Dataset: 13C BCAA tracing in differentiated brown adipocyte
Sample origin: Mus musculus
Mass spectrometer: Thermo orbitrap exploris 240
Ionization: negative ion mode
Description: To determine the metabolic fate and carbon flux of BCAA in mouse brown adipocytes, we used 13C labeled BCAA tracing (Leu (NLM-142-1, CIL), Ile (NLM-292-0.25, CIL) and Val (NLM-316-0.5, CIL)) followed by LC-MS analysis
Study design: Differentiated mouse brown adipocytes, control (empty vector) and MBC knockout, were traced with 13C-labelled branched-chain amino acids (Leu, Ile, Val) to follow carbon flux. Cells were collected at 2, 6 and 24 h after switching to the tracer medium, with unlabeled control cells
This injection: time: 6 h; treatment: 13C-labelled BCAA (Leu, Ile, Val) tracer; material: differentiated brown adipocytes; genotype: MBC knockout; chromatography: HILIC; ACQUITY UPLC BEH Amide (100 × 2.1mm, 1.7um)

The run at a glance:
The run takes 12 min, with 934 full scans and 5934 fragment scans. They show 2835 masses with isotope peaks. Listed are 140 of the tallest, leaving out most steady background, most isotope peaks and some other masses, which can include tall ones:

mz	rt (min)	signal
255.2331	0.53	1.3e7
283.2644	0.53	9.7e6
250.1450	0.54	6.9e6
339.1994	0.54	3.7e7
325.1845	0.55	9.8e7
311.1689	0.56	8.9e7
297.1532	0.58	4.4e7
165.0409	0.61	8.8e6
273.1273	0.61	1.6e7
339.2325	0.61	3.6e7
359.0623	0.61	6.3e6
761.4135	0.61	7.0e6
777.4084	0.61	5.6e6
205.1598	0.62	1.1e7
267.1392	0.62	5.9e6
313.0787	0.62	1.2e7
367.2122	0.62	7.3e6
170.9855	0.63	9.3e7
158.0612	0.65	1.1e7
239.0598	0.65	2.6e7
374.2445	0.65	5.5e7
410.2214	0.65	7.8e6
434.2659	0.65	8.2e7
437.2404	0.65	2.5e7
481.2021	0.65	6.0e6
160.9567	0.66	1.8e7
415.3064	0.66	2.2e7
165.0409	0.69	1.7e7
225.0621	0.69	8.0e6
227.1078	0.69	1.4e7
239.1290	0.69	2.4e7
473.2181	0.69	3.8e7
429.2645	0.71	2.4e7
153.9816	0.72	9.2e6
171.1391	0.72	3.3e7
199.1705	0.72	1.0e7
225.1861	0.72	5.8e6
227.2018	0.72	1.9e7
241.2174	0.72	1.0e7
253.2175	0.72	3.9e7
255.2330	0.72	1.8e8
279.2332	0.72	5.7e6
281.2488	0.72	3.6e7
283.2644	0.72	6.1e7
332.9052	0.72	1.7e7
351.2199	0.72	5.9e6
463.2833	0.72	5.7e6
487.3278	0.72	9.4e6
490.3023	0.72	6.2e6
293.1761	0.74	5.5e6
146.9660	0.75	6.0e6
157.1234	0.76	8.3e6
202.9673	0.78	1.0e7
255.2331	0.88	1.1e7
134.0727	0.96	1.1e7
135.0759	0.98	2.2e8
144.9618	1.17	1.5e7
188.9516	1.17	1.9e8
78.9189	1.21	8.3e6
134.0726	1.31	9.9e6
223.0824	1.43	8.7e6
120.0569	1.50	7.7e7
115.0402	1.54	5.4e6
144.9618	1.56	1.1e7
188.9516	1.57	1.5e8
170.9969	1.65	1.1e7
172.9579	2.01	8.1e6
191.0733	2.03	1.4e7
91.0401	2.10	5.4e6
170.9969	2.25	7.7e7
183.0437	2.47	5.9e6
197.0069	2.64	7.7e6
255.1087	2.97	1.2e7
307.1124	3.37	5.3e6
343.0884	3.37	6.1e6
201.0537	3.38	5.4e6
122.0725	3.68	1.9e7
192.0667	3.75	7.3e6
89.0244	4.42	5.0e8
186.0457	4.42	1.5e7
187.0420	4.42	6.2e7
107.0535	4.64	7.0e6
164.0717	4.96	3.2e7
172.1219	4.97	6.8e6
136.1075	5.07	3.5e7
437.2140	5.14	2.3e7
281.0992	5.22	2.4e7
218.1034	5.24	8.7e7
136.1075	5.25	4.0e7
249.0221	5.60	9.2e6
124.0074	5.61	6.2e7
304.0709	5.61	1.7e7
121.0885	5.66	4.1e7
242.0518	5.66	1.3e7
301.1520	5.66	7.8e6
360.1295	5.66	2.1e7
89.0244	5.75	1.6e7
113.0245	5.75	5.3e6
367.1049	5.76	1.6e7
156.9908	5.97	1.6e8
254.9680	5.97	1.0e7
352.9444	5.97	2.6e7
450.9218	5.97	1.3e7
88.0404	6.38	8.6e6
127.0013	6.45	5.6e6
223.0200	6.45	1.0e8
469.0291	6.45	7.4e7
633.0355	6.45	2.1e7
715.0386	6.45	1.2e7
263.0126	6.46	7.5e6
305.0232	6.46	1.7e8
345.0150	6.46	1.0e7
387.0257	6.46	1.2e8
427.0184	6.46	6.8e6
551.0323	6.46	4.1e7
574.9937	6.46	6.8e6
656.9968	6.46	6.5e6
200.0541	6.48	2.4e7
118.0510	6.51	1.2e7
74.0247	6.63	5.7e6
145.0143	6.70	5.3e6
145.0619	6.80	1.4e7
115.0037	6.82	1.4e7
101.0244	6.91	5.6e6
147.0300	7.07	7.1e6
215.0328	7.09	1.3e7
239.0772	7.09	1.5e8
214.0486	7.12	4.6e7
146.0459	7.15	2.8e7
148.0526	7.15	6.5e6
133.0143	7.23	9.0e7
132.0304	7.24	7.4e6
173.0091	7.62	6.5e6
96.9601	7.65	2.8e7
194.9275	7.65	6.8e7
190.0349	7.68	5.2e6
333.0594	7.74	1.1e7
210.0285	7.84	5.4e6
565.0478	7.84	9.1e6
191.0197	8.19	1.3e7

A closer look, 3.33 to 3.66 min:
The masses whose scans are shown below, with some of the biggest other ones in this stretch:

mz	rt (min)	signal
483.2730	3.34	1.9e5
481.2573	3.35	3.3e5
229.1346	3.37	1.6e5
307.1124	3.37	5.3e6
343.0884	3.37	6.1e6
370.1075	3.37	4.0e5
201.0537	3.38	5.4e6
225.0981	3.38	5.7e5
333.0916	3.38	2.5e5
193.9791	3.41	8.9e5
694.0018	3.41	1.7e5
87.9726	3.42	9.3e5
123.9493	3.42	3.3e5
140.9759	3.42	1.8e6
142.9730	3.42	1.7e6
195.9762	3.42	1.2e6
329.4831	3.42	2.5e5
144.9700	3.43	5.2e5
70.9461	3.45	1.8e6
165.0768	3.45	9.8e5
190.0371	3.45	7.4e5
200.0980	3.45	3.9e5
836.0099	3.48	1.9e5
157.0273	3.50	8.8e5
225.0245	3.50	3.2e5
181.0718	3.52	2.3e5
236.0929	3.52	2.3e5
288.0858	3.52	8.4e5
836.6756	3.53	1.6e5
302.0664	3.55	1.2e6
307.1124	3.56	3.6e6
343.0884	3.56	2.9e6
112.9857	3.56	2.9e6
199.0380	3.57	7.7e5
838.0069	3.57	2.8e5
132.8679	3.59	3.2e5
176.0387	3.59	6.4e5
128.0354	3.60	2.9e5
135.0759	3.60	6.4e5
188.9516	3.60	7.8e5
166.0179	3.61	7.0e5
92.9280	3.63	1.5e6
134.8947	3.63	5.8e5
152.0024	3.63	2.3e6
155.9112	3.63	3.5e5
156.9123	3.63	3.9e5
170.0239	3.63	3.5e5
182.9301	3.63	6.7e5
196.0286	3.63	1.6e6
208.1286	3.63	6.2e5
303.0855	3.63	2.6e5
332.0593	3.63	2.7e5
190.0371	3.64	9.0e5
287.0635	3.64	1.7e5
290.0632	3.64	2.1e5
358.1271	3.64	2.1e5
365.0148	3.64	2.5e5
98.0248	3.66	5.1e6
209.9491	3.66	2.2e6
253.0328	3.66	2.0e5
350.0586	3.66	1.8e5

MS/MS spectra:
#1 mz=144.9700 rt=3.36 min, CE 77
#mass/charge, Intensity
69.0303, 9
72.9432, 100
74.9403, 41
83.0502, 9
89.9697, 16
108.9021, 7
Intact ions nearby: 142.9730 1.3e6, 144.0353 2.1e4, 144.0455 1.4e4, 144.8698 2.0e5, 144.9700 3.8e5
Likely inorganic or metal-containing ion. (p = 0.80)

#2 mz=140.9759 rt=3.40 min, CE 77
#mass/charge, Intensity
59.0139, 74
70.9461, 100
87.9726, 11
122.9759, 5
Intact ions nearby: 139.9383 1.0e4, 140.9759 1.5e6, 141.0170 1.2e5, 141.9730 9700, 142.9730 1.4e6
Likely inorganic or metal-containing ion. This scan alone may not settle the call. (p = 0.78)

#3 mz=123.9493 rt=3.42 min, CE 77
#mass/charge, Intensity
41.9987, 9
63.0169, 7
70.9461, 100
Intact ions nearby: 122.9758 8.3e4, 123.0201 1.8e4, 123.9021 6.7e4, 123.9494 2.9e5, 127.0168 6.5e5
Likely inorganic or metal-containing ion. This scan alone may not settle the call. (p = 0.78)

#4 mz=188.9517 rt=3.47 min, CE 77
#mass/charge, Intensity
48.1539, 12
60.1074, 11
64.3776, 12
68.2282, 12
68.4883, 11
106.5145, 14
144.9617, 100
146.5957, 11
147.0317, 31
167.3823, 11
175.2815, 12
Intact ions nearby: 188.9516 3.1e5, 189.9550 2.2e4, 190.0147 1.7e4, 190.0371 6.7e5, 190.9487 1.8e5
Ion C7H3Cl2O2-, likely [M-H]- of C7H4Cl2O2; structure open. Some main peaks are unassigned, so the spectrum may be mixed.

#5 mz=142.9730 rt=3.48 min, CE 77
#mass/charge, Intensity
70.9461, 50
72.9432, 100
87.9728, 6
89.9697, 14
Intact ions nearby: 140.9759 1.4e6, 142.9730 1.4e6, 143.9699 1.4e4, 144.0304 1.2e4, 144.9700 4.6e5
Likely inorganic or metal-containing ion. (p = 0.80)

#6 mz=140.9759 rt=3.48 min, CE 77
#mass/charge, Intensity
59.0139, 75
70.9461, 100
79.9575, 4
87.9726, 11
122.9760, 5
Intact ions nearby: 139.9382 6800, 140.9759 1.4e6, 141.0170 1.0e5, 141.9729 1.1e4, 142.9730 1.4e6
Likely inorganic or metal-containing ion. (p = 0.80)

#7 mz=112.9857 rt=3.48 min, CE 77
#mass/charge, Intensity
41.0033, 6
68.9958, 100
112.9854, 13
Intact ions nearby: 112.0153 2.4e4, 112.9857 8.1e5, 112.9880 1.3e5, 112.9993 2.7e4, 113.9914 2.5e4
Likely Trifluoroacetic acid, O=C(O)C(F)(F)F (C2HF3O2, [M-H]-). (p = 0.82).
Peak assignments: 112.9854 = C2F3O2- precursor; 68.9958 = CF3- (CO2 lost)
Ranked candidates for C2HF3O2 [M-H]-: Trifluoroacetic acid, O=C(O)C(F)(F)F, p=0.82; other, p=0.18

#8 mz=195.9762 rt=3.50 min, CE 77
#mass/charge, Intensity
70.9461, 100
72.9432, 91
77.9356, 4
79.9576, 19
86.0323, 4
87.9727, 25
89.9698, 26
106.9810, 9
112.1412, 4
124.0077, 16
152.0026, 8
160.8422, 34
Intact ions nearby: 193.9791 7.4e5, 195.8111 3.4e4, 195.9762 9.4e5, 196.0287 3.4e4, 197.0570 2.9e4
Likely inorganic or metal-containing ion. (p = 0.80)

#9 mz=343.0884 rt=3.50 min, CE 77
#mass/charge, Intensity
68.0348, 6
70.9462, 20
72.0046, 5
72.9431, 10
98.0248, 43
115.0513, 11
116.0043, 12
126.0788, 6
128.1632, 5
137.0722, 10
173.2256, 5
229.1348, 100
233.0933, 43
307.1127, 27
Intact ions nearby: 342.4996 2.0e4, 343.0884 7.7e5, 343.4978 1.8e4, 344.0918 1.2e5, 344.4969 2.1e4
Likely benzylpenilloic acid, CC1(C)SC(CNC(=O)Cc2ccccc2)NC1C(=O)O (C15H20N2O3S, [M+Cl]-). Another ion of the same compound would help confirm this. (p = 0.72).
Peak assignments: 307.1127 = C15H19N2O3S- (HCl lost); 233.0933 = C12H13N2O3- (C3H7ClS lost); 229.1348 = C14H17N2O- (CH3ClO2S lost); 137.0722 = C7H9N2O-; 115.0513 = C4H7N2O2-; 98.0248 = C4H4NO2-

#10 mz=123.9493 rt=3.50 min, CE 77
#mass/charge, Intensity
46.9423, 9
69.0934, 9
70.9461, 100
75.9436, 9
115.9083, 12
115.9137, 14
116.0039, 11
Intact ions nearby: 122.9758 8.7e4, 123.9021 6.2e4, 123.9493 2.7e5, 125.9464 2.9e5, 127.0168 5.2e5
Likely inorganic or metal-containing ion. (p = 0.65)

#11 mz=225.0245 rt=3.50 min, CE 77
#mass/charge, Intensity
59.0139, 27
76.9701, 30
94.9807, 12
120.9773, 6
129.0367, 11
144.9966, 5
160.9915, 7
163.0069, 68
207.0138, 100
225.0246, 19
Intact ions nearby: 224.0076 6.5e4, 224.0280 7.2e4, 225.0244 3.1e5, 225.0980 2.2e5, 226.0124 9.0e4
Neutral losses: H2O to 207.0138. By mass alone: 59.0139 C2H3O2-. Formula: undetermined. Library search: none.

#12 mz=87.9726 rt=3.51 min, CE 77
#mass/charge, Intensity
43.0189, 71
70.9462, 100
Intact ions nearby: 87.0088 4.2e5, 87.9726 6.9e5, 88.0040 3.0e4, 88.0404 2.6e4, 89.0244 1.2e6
Likely inorganic or metal-containing ion. This scan alone may not settle the call. (p = 0.78)

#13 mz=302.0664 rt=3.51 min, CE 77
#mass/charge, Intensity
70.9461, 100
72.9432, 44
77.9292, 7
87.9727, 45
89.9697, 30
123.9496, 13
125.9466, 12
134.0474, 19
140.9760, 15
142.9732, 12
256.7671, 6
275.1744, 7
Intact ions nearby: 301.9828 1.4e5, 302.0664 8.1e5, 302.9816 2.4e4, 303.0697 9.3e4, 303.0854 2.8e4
Likely inorganic or metal-containing ion. (p = 0.80)

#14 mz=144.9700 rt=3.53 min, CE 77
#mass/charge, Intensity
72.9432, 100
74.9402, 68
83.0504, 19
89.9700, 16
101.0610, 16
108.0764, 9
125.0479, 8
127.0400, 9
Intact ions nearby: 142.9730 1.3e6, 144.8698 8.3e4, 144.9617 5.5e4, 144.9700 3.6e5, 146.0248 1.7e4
Likely inorganic or metal-containing ion. (p = 0.80)

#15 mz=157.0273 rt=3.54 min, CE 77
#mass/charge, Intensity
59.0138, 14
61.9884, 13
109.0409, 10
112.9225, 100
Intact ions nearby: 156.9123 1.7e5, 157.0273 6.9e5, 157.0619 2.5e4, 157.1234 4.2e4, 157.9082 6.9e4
Likely inorganic or metal-containing ion. This scan alone may not settle the call. (p = 0.78)

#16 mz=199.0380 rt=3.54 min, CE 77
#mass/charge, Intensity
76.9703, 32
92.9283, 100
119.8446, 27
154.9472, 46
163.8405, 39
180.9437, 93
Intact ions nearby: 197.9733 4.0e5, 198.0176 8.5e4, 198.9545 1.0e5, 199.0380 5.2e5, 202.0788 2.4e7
Likely inorganic or metal-containing ion. (p = 0.80)

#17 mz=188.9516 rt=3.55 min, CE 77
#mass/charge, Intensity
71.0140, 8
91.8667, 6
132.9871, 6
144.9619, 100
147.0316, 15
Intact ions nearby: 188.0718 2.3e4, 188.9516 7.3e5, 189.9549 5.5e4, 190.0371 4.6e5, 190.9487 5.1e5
Ion C7H3Cl2O2-, likely [M-H]- of C7H4Cl2O2; structure open. (p = 0.99). Class: Benzene and substituted derivatives.
Peak assignments: 144.9619 = C6H3Cl2- (CO2 lost); 71.0140 = C3H3O2- (C4Cl2 lost)
Ranked candidates for C7H4Cl2O2 [M-H]-: 2,4-Dichlorobenzoic acid, O=C(O)c1ccc(Cl)cc1Cl, p=0.38; 2,6-dichlorobenzoic acid, O=C(O)c1c(Cl)cccc1Cl, p=0.12; 2,5-dichlorobenzoic acid, O=C(O)c1cc(Cl)ccc1Cl, p=0.07; 3,4-dichlorobenzoic acid, O=C(O)c1ccc(Cl)c(Cl)c1, p=0.06; 2,3-dichlorobenzoic acid, O=C(O)c1cccc(Cl)c1Cl, p=0.04; other, p=0.33

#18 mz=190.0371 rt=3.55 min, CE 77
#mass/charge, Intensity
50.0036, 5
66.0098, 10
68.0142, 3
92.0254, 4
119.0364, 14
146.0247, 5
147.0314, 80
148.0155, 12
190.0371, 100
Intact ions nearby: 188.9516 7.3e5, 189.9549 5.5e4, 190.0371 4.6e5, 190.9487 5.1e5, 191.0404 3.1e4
Ion C7H4N5O2-, likely [M-H]- of C7H5N5O2; structure open. (p = 0.98). Class: Pteridines and derivatives.
Peak assignments: 190.0371 = C7H4N5O2- precursor; 119.0364 = C5H3N4- (C2HNO2 lost); 92.0254 = C4H2N3- (C3H2N2O2 lost); 68.0142 = C3H2NO- (C4H2N4O lost); 50.0036 = C3N- (C4H4N4O2 lost)
Ranked candidates for C7H5N5O2 [M-H]-: 2-amino-4-oxo-1H-pteridine-6-carbaldehyde, Nc1nc(=O)c2nc(C=O)cnc2[nH]1, p=0.35; 7-amino-8H-pyrazino[2,3-e][1,3]diazepine-5,9-dione, Nc1nc(=O)c2nccnc2c(=O)[nH]1, p=0.09; ADG, NC(=O)C1=C2C(=O)N=C(N)N=C2N=C1, p=0.04; 2-amino-7-methylpteridine-4,6-dione, CC1=NC2=NC(N)=NC(=O)C2=NC1=O, p=0.04; other, p=0.48

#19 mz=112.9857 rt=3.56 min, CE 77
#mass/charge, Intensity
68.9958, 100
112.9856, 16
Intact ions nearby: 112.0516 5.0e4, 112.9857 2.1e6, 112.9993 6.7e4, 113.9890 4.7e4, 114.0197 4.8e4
Likely Trifluoroacetic acid, O=C(O)C(F)(F)F (C2HF3O2, [M-H]-). (p = 0.82).
Peak assignments: 112.9856 = C2F3O2- precursor; 68.9958 = CF3- (CO2 lost)
Ranked candidates for C2HF3O2 [M-H]-: Trifluoroacetic acid, O=C(O)C(F)(F)F, p=0.82; other, p=0.18

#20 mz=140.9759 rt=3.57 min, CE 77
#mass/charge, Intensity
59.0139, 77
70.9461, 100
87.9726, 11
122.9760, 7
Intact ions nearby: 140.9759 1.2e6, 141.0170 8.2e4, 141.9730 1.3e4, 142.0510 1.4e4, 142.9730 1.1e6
Likely inorganic or metal-containing ion. This scan alone may not settle the call. (p = 0.78)

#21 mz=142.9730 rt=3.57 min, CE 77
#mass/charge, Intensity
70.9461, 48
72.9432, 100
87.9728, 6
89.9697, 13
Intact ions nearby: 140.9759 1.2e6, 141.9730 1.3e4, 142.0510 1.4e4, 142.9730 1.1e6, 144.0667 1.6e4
Likely inorganic or metal-containing ion. (p = 0.80)

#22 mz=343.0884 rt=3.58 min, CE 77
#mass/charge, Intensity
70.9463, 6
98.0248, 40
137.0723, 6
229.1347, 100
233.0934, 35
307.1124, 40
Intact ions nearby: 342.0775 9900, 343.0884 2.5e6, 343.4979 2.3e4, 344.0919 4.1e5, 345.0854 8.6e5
Likely benzylpenilloic acid, CC1(C)SC(CNC(=O)Cc2ccccc2)NC1C(=O)O (C15H20N2O3S, [M+Cl]-). Another ion of the same compound would help confirm this. (p = 0.72).
Peak assignments: 307.1124 = C15H19N2O3S- (HCl lost); 233.0934 = C12H13N2O3- (C3H7ClS lost); 229.1347 = C14H17N2O- (CH3ClO2S lost); 137.0723 = C7H9N2O-; 98.0248 = C4H4NO2-

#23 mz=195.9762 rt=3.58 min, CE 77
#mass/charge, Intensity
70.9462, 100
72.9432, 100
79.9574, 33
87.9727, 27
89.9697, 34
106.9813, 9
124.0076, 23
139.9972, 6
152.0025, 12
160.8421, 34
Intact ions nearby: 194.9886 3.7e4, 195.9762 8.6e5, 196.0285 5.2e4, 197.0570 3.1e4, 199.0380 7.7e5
Likely inorganic or metal-containing ion. (p = 0.80)

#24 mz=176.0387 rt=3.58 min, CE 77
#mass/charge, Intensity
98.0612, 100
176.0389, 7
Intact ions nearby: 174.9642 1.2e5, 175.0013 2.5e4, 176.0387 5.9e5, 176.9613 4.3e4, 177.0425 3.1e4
Ion C6H10NO3S-, likely [M-H]- of C6H11NO3S; structure open. (p = 0.89).
Peak assignments: 176.0389 = C6H10NO3S- precursor; 98.0612 = C5H8NO- (CH2O2S lost)

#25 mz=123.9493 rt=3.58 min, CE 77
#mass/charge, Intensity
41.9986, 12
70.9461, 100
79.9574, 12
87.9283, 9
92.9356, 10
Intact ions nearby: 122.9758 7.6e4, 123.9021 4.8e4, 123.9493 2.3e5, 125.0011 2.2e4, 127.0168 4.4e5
Likely inorganic or metal-containing ion. (p = 0.80)

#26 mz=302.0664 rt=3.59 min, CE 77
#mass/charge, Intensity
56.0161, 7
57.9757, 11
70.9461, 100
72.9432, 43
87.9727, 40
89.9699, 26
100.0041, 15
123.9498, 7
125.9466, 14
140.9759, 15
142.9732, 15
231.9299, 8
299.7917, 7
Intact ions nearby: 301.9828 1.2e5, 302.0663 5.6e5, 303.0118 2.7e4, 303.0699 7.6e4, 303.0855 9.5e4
Likely inorganic or metal-containing ion. (p = 0.80)

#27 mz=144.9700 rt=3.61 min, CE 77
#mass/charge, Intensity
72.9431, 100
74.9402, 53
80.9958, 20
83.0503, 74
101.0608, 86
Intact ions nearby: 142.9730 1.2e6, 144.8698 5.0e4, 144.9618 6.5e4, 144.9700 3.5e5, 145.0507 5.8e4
Likely inorganic or metal-containing ion. This scan alone may not settle the call. (p = 0.78)

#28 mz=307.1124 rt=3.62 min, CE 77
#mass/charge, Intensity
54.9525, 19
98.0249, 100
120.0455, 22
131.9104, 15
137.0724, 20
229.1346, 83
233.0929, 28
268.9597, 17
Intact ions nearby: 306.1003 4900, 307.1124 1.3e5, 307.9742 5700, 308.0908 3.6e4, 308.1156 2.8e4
Comes out with scan 9, and together they fit one molecule, C15H20N2O3S, as [M+Cl]- there and [M-H]- here. The ion is then C15H19N2O3S-.
Peak assignments: 233.0929 = C12H13N2O3- (C3H6S lost); 229.1346 = C14H17N2O- (CH2O2S lost); 137.0724 = C7H9N2O- (C8H10O2S lost); 120.0455 = C7H6NO- (C8H13NO2S lost); 98.0249 = C4H4NO2-

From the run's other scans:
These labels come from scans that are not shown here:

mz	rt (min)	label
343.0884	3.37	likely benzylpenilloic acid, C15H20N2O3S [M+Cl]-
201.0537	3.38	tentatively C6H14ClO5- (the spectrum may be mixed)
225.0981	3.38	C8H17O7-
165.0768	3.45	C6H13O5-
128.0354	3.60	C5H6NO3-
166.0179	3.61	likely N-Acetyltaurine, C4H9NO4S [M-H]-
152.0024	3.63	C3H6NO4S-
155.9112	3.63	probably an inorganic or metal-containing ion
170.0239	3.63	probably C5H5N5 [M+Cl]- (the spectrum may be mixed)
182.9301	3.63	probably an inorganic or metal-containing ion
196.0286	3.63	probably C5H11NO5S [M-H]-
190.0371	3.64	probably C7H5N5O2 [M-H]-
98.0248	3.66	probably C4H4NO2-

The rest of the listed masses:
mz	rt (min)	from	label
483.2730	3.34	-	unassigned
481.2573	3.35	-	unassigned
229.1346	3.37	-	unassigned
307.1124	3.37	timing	probably [M-H]- of the molecule that gives 343.0884 (likely benzylpenilloic acid)
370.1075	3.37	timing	probably [M+NO3]- of the molecule that gives 343.0884 (likely benzylpenilloic acid)
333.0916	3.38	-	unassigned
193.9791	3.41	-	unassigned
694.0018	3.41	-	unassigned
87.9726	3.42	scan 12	probably an inorganic or metal-containing ion
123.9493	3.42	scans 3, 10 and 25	probably an inorganic or metal-containing ion
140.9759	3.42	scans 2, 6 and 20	probably an inorganic or metal-containing ion
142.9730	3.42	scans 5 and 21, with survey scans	probably an isotope peak of 140.9759
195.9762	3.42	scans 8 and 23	probably an inorganic or metal-containing ion
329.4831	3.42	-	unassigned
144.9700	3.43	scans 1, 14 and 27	probably an inorganic or metal-containing ion
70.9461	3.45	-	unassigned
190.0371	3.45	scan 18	probably C7H5N5O2 [M-H]-
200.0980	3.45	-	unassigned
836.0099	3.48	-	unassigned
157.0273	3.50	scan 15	probably an inorganic or metal-containing ion
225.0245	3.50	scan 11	unassigned
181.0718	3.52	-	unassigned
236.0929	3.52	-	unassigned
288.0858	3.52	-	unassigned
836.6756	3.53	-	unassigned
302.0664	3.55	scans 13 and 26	probably an inorganic or metal-containing ion
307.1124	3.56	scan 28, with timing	probably [M-H]- of the molecule that gives 343.0884 (likely benzylpenilloic acid)
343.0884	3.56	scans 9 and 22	likely benzylpenilloic acid, C15H20N2O3S [M+Cl]-
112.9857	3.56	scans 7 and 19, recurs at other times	likely Trifluoroacetic acid, C2HF3O2 [M-H]-, usually a lab contaminant (perhaps background, or a peak's tail)
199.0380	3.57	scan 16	probably an inorganic or metal-containing ion
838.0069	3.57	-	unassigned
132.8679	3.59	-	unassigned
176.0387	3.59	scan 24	probably C6H11NO3S [M-H]-
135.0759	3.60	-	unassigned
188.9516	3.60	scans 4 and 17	probably C7H4Cl2O2 [M-H]- (the spectrum may be mixed)
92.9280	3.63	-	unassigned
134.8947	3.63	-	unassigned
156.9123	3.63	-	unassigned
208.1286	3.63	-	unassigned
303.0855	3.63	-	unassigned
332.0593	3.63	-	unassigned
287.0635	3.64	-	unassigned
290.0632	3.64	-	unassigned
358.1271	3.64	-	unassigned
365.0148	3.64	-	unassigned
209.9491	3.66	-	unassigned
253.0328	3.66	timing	probably [M+NO3]- of the molecule that gives 190.0371 (C7H5N5O2)
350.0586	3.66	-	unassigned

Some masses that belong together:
- At 3.37 min, 3 masses probably come from one molecule, likely benzylpenilloic acid (C15H20N2O3S): 343.0884 [M+Cl]-, 307.1124 [M-H]- and 370.1075 [M+NO3]-.
- At 3.56 min, 2 masses probably come from one molecule, likely benzylpenilloic acid (C15H20N2O3S): 343.0884 [M+Cl]- and 307.1124 [M-H]-.
- At 3.64 min, 2 masses probably come from one molecule, C7H5N5O2: 190.0371 [M-H]- and 253.0328 [M+NO3]-.